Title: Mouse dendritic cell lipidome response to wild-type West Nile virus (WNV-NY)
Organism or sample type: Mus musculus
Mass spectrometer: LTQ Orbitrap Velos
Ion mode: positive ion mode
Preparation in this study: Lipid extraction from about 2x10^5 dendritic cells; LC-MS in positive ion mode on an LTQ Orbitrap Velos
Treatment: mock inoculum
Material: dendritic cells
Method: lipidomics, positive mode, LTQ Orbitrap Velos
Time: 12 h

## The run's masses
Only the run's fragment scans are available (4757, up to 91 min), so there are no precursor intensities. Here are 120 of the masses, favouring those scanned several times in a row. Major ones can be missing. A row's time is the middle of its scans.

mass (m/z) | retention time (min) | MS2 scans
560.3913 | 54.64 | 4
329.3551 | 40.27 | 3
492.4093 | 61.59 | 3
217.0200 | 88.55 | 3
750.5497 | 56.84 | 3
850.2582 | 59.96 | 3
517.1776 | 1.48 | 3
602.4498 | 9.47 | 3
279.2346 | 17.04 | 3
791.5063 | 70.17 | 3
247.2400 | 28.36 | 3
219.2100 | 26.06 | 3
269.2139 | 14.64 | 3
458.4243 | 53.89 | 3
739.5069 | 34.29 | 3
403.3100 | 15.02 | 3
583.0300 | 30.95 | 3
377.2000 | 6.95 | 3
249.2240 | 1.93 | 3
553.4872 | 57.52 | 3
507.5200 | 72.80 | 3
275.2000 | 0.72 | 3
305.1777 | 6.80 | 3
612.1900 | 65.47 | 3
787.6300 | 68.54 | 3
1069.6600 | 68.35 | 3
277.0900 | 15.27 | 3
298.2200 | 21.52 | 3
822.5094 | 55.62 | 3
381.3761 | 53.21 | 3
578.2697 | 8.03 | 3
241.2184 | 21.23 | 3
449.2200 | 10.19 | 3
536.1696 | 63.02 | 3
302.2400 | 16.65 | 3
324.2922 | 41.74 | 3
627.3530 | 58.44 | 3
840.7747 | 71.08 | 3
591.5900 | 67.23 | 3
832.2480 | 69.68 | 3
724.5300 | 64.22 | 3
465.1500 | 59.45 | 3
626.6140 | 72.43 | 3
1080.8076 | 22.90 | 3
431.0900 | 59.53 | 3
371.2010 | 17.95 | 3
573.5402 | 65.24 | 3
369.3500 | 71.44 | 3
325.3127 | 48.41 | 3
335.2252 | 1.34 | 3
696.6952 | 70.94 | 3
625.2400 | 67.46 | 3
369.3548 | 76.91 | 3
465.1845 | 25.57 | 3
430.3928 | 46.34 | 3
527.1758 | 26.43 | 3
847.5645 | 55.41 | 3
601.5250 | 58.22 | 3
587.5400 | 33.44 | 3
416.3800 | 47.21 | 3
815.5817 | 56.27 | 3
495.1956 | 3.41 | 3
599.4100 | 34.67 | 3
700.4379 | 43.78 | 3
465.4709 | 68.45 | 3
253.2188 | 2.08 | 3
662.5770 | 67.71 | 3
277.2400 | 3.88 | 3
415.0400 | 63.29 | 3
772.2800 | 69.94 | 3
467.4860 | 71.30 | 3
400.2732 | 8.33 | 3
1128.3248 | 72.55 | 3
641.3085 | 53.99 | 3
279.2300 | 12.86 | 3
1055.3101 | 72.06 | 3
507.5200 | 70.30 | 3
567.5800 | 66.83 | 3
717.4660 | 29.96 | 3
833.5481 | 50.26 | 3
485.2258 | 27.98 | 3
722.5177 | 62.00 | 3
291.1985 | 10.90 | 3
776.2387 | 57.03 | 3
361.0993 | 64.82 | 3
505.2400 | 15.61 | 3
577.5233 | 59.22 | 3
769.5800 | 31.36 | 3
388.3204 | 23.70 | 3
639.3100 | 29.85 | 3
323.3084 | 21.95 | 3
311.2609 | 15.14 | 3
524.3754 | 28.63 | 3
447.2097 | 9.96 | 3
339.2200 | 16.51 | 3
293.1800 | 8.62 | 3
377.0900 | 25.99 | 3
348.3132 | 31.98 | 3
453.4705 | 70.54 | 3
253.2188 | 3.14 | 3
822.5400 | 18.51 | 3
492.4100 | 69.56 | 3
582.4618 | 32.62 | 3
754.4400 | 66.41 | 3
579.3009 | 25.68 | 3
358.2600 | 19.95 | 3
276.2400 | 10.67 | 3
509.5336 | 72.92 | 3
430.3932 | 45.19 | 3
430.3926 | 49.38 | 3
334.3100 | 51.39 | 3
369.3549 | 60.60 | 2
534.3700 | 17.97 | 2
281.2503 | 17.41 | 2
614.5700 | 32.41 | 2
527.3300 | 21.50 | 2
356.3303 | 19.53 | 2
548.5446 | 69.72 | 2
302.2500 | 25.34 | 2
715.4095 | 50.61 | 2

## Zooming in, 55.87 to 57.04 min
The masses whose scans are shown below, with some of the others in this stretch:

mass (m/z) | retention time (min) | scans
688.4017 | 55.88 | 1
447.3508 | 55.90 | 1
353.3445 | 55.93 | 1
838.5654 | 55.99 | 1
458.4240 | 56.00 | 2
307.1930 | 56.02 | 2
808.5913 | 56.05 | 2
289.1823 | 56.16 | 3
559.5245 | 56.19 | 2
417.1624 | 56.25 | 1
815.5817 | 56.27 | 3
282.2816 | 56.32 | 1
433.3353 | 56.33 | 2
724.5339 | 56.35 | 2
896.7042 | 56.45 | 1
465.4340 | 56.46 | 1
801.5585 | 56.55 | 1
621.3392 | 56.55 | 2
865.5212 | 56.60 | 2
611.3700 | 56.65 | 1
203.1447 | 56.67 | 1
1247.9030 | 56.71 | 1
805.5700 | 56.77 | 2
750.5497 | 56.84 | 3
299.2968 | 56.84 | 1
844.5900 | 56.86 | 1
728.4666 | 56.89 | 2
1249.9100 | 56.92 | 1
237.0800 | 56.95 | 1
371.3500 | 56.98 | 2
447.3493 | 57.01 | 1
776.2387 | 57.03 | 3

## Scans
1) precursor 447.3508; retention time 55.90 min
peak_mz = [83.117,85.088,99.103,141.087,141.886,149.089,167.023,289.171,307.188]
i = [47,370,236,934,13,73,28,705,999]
Ion C28H47O4+, likely [M+H]+ of C28H46O4; structure open. Some main peaks are unassigned, so the spectrum may be mixed.

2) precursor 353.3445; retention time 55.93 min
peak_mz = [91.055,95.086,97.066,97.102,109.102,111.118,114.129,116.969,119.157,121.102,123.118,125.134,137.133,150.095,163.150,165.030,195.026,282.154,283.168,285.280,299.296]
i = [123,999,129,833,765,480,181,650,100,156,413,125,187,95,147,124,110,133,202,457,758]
Tentative composition C23H45O2+. A better scan would help confirm this.
Peak formulas, by exact mass: 91.055 = C7H7+; 95.086 = C7H11+; 97.066 = C6H9O+; 97.102 = C7H13+; 109.102 = C8H13+; 111.118 = C8H15+; 121.102 = C9H13+; 123.118 = C9H15+; 125.134 = C9H17+; 137.133 = C10H17+; 163.150 = C12H19+; 285.280 = C18H37O2+; 299.296 = C19H39O2+

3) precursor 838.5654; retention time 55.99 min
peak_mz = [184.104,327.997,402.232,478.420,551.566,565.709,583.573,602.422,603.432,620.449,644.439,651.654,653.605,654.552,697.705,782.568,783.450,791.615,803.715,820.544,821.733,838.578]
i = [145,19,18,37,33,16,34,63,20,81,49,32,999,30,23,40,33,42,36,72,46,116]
A weak lead: PS 40:5, C46H80NO10P, [M+H]+. A better scan would help confirm this.
Peak formulas, by exact mass: 602.422 = C32H61NO7P+; 620.449 = C36H63NO5P+

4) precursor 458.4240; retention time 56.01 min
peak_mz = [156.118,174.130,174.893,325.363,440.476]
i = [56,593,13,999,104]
Ion formula C27H56NO4+; adduct and structure open. A better scan would help confirm this.

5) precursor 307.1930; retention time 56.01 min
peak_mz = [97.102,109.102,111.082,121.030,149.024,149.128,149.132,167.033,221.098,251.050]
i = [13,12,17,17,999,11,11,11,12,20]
Ion C18H27O4+, likely [M+H]+ of C18H26O4; structure open. Class: Benzene and substituted derivatives.
Peak formulas, by exact mass: 149.024 = C8H5O3+

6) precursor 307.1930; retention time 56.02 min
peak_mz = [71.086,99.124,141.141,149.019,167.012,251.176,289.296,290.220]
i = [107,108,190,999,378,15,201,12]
Tentative composition C18H27O4+. Some main peaks are unassigned, so the spectrum may be mixed.

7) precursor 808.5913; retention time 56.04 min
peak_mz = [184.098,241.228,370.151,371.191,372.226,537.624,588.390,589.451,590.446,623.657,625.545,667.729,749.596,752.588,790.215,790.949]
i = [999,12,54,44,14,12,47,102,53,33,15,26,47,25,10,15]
A weak lead: PC 38:5, C46H82NO8P, [M+H]+.
Peak formulas, by exact mass: 184.098 = C9H14NO3+

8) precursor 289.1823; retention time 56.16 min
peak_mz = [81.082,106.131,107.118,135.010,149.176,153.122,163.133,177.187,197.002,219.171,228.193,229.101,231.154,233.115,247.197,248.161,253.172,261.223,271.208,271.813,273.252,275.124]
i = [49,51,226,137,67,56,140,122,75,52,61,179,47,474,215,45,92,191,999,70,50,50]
Tentative composition C18H25O3+. Another ion of the same compound would help confirm this. Some main peaks are unassigned, so the spectrum may be mixed.

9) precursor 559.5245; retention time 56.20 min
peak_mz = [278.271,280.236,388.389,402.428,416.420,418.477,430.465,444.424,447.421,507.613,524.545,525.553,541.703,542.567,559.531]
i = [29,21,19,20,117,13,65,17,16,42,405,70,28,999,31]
Tentative composition C36H67N2O2+. A better scan would help confirm this. Some main peaks are unassigned, so the spectrum may be mixed.

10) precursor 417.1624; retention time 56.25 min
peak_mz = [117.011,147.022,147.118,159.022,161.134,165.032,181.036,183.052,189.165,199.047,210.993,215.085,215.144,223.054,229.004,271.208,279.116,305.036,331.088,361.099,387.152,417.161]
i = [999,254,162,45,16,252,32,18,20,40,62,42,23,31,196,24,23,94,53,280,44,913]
Tentatively CC(C)(C)c1ccc(OP2OCC3(COP(O)OC3)CO2)c(C(C)(C)C)c1 or a related isomer (C19H30O6P2, [M+H]+).
Ranked candidates for C19H30O6P2 [M+H]+: 35% CC(C)(C)c1ccc(OP2OCC3(COP(O)OC3)CO2)c(C(C)(C)C)c1; 3% CC(C)(C)c1cccc(C(C)(C)C)c1OP1OCC2(COP(O)OC2)CO1 (in silico); 62% something else
Peak formulas, by exact mass: 147.022 = C5H8O3P+; 147.118 = C11H15+; 159.022 = C6H8O3P+; 210.993 = C5H9O5P2+; 215.085 = C10H16O3P+; 229.004 = C5H11O6P2+; 305.036 = C11H15O6P2+; 331.088 = C14H21O5P2+; 361.099 = C15H23O6P2+; 387.152 = C18H29O5P2+; 417.161 = C19H31O6P2+ (precursor)

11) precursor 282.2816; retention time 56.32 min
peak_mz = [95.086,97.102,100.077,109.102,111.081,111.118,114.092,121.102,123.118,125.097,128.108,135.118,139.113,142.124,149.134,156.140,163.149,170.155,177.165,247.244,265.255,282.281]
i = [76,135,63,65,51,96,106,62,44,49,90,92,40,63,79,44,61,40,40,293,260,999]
A weak lead: FA 18:1 amide, C18H35NO, [M+H]+.
Peak formulas, by exact mass: 95.086 = C7H11+; 97.102 = C7H13+; 100.077 = C5H10NO+; 109.102 = C8H13+; 111.081 = C7H11O+; 111.118 = C8H15+; 114.092 = C6H12NO+; 121.102 = C9H13+; 123.118 = C9H15+; 125.097 = C8H13O+; 128.108 = C7H14NO+; 135.118 = C10H15+; 139.113 = C9H15O+; 142.124 = C8H16NO+; 149.134 = C11H17+; 156.140 = C9H18NO+; 170.155 = C10H20NO+; 247.244 = C18H31+; 265.255 = C18H33O+; 282.281 = C18H36NO+ (precursor)

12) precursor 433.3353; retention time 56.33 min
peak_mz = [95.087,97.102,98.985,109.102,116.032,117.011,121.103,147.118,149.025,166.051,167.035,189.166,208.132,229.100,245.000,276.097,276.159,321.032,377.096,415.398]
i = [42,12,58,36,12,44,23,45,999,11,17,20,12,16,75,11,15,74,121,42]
Tentative formulas, best first: C27H45O4+ 0.77. The first would be C27H44O4 as [M+H]+. Assuming C27H45O4+: assigned product ions: 149.025 C8H5O3+, 147.118 C11H15+, 95.087 C7H11+. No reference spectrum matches.

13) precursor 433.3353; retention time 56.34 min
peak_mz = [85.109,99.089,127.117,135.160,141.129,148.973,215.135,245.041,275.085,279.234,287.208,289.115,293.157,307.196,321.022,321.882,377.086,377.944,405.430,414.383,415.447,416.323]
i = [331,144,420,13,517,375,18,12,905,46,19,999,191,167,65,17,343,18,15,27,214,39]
Tentative composition C27H45O4+. Some main peaks are unassigned, so the spectrum may be mixed.

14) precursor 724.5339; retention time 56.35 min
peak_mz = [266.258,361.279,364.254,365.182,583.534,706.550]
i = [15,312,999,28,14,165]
Ion formula C41H75NO7P+; adduct and structure open.

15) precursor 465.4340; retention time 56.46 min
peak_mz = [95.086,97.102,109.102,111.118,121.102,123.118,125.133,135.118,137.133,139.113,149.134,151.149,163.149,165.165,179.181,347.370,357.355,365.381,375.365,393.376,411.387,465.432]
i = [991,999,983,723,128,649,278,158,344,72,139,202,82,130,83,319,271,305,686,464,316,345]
Tentative composition C30H57O3+.
Peak formulas, by exact mass: 95.086 = C7H11+; 97.102 = C7H13+; 109.102 = C8H13+; 111.118 = C8H15+; 121.102 = C9H13+; 123.118 = C9H15+; 125.133 = C9H17+; 135.118 = C10H15+; 137.133 = C10H17+; 139.113 = C9H15O+; 149.134 = C11H17+; 151.149 = C11H19+; 163.149 = C12H19+; 165.165 = C12H21+; 179.181 = C13H23+; 347.370 = C25H47+; 365.381 = C25H49O+; 375.365 = C26H47O+; 393.376 = C26H49O2+; 411.387 = C26H51O3+; 465.432 = C30H57O3+ (precursor)

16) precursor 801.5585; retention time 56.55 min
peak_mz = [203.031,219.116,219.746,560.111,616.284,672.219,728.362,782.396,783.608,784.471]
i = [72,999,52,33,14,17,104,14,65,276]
Tentative composition C48H73N4O6+. Another ion of the same compound would help confirm this.

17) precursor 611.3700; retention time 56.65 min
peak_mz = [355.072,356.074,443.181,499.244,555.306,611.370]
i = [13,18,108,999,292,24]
Tentative composition C40H52O3P+. Class: Benzene and substituted derivatives.
Ranked candidates for C40H51O3P [M+H]+: 10% CC(C)(C)c1ccc(OP(Oc2ccc(-c3ccccc3)cc2)Oc2ccc(C(C)(C)C)cc2C(C)(C)C)c(C(C)(C)C)c1 (in silico); 90% something else
Peak formulas, by exact mass: 443.181 = C28H28O3P+; 499.244 = C32H36O3P+; 555.306 = C36H44O3P+; 611.370 = C40H52O3P+ (precursor)

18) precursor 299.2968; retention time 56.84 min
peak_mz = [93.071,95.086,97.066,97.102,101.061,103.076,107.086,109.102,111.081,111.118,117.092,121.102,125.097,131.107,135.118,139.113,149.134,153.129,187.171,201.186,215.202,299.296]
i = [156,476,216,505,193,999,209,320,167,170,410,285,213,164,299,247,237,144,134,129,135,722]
Tentatively Methyl stearate, CCCCCCCCCCCCCCCCCC(=O)OC or a related isomer (C19H38O2, [M+H]+). Class: Fatty Acyls.
Ranked candidates for C19H38O2 [M+H]+: 29% Methyl stearate, CCCCCCCCCCCCCCCCCC(=O)OC; 3% FA 19:0, CCCCCCCCCCCCCCCCCCC(=O)O; 68% something else
Peak formulas, by exact mass: 93.071 = C7H9+; 95.086 = C7H11+; 97.066 = C6H9O+; 97.102 = C7H13+; 101.061 = C5H9O2+; 103.076 = C5H11O2+; 107.086 = C8H11+; 109.102 = C8H13+; 111.081 = C7H11O+; 111.118 = C8H15+; 117.092 = C6H13O2+; 121.102 = C9H13+; 125.097 = C8H13O+; 131.107 = C7H15O2+; 135.118 = C10H15+; 139.113 = C9H15O+; 149.134 = C11H17+; 153.129 = C10H17O+; 187.171 = C11H23O2+; 201.186 = C12H25O2+; 215.202 = C13H27O2+; 299.296 = C19H39O2+ (precursor)

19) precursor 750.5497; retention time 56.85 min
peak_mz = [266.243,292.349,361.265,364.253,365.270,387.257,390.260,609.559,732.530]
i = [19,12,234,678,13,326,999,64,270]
Ion formula C43H77NO7P+; adduct and structure open. A better scan would help confirm this.
Peak formulas, by exact mass: 361.265 = C22H35NO3+•; 387.257 = C24H35O4+

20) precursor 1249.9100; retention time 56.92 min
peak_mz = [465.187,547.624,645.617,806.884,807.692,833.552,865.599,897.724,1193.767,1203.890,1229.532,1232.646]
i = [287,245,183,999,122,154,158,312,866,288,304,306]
Tentative composition C62H117N14O12+.

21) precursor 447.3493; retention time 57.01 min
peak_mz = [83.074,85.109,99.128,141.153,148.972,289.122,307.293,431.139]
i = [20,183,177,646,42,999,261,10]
Tentative composition C28H47O4+. A better scan would help confirm this. Some main peaks are unassigned, so the spectrum may be mixed.

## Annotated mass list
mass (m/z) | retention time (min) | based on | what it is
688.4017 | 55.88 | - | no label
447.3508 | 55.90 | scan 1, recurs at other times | probably C28H46O4 [M+H]+ (the spectrum may be mixed) (perhaps background, or a peak's tail)
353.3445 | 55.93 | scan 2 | tentatively C23H45O2+
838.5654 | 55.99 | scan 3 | tentatively PS 40:5, C46H80NO10P [M+H]+
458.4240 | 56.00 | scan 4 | probably C27H56NO4+
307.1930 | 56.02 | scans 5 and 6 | probably C18H26O4 [M+H]+
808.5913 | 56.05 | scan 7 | tentatively PC 38:5, C46H82NO8P [M+H]+
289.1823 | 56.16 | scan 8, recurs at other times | tentatively C18H25O3+ (the spectrum may be mixed) (perhaps background, or a peak's tail)
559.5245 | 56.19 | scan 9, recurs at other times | tentatively C36H67N2O2+ (the spectrum may be mixed) (perhaps background, or a peak's tail)
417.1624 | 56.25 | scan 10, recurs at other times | tentatively CC(C)(C)c1ccc(OP2OCC3(COP(O)OC3)CO2)c(C(C)(C)C)c1 or an isomer, C19H30O6P2 [M+H]+, usually a lab contaminant (perhaps background, or a peak's tail)
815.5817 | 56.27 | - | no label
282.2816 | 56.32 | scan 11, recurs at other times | tentatively FA 18:1 amide, C18H35NO [M+H]+, usually a lab contaminant (perhaps background, or a peak's tail)
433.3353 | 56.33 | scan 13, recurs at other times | tentatively C27H45O4+ (the spectrum may be mixed) (perhaps background, or a peak's tail)
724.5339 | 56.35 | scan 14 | probably C41H75NO7P+
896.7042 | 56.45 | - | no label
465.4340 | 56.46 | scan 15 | tentatively C30H57O3+
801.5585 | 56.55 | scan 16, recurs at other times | tentatively C48H73N4O6+ (perhaps background, or a peak's tail)
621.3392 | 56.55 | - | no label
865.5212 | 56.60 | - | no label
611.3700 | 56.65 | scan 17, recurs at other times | tentatively C40H52O3P+ (perhaps background, or a peak's tail)
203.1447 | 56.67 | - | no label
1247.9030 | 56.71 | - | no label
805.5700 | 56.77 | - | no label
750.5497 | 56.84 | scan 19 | probably C43H77NO7P+
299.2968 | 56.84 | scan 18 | tentatively Methyl stearate or an isomer, C19H38O2 [M+H]+
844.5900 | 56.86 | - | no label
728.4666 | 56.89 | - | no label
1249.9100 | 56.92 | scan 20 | tentatively C62H117N14O12+
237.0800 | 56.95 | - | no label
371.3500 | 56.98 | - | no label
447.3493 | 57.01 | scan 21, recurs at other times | tentatively C28H47O4+ (the spectrum may be mixed) (perhaps background, or a peak's tail)
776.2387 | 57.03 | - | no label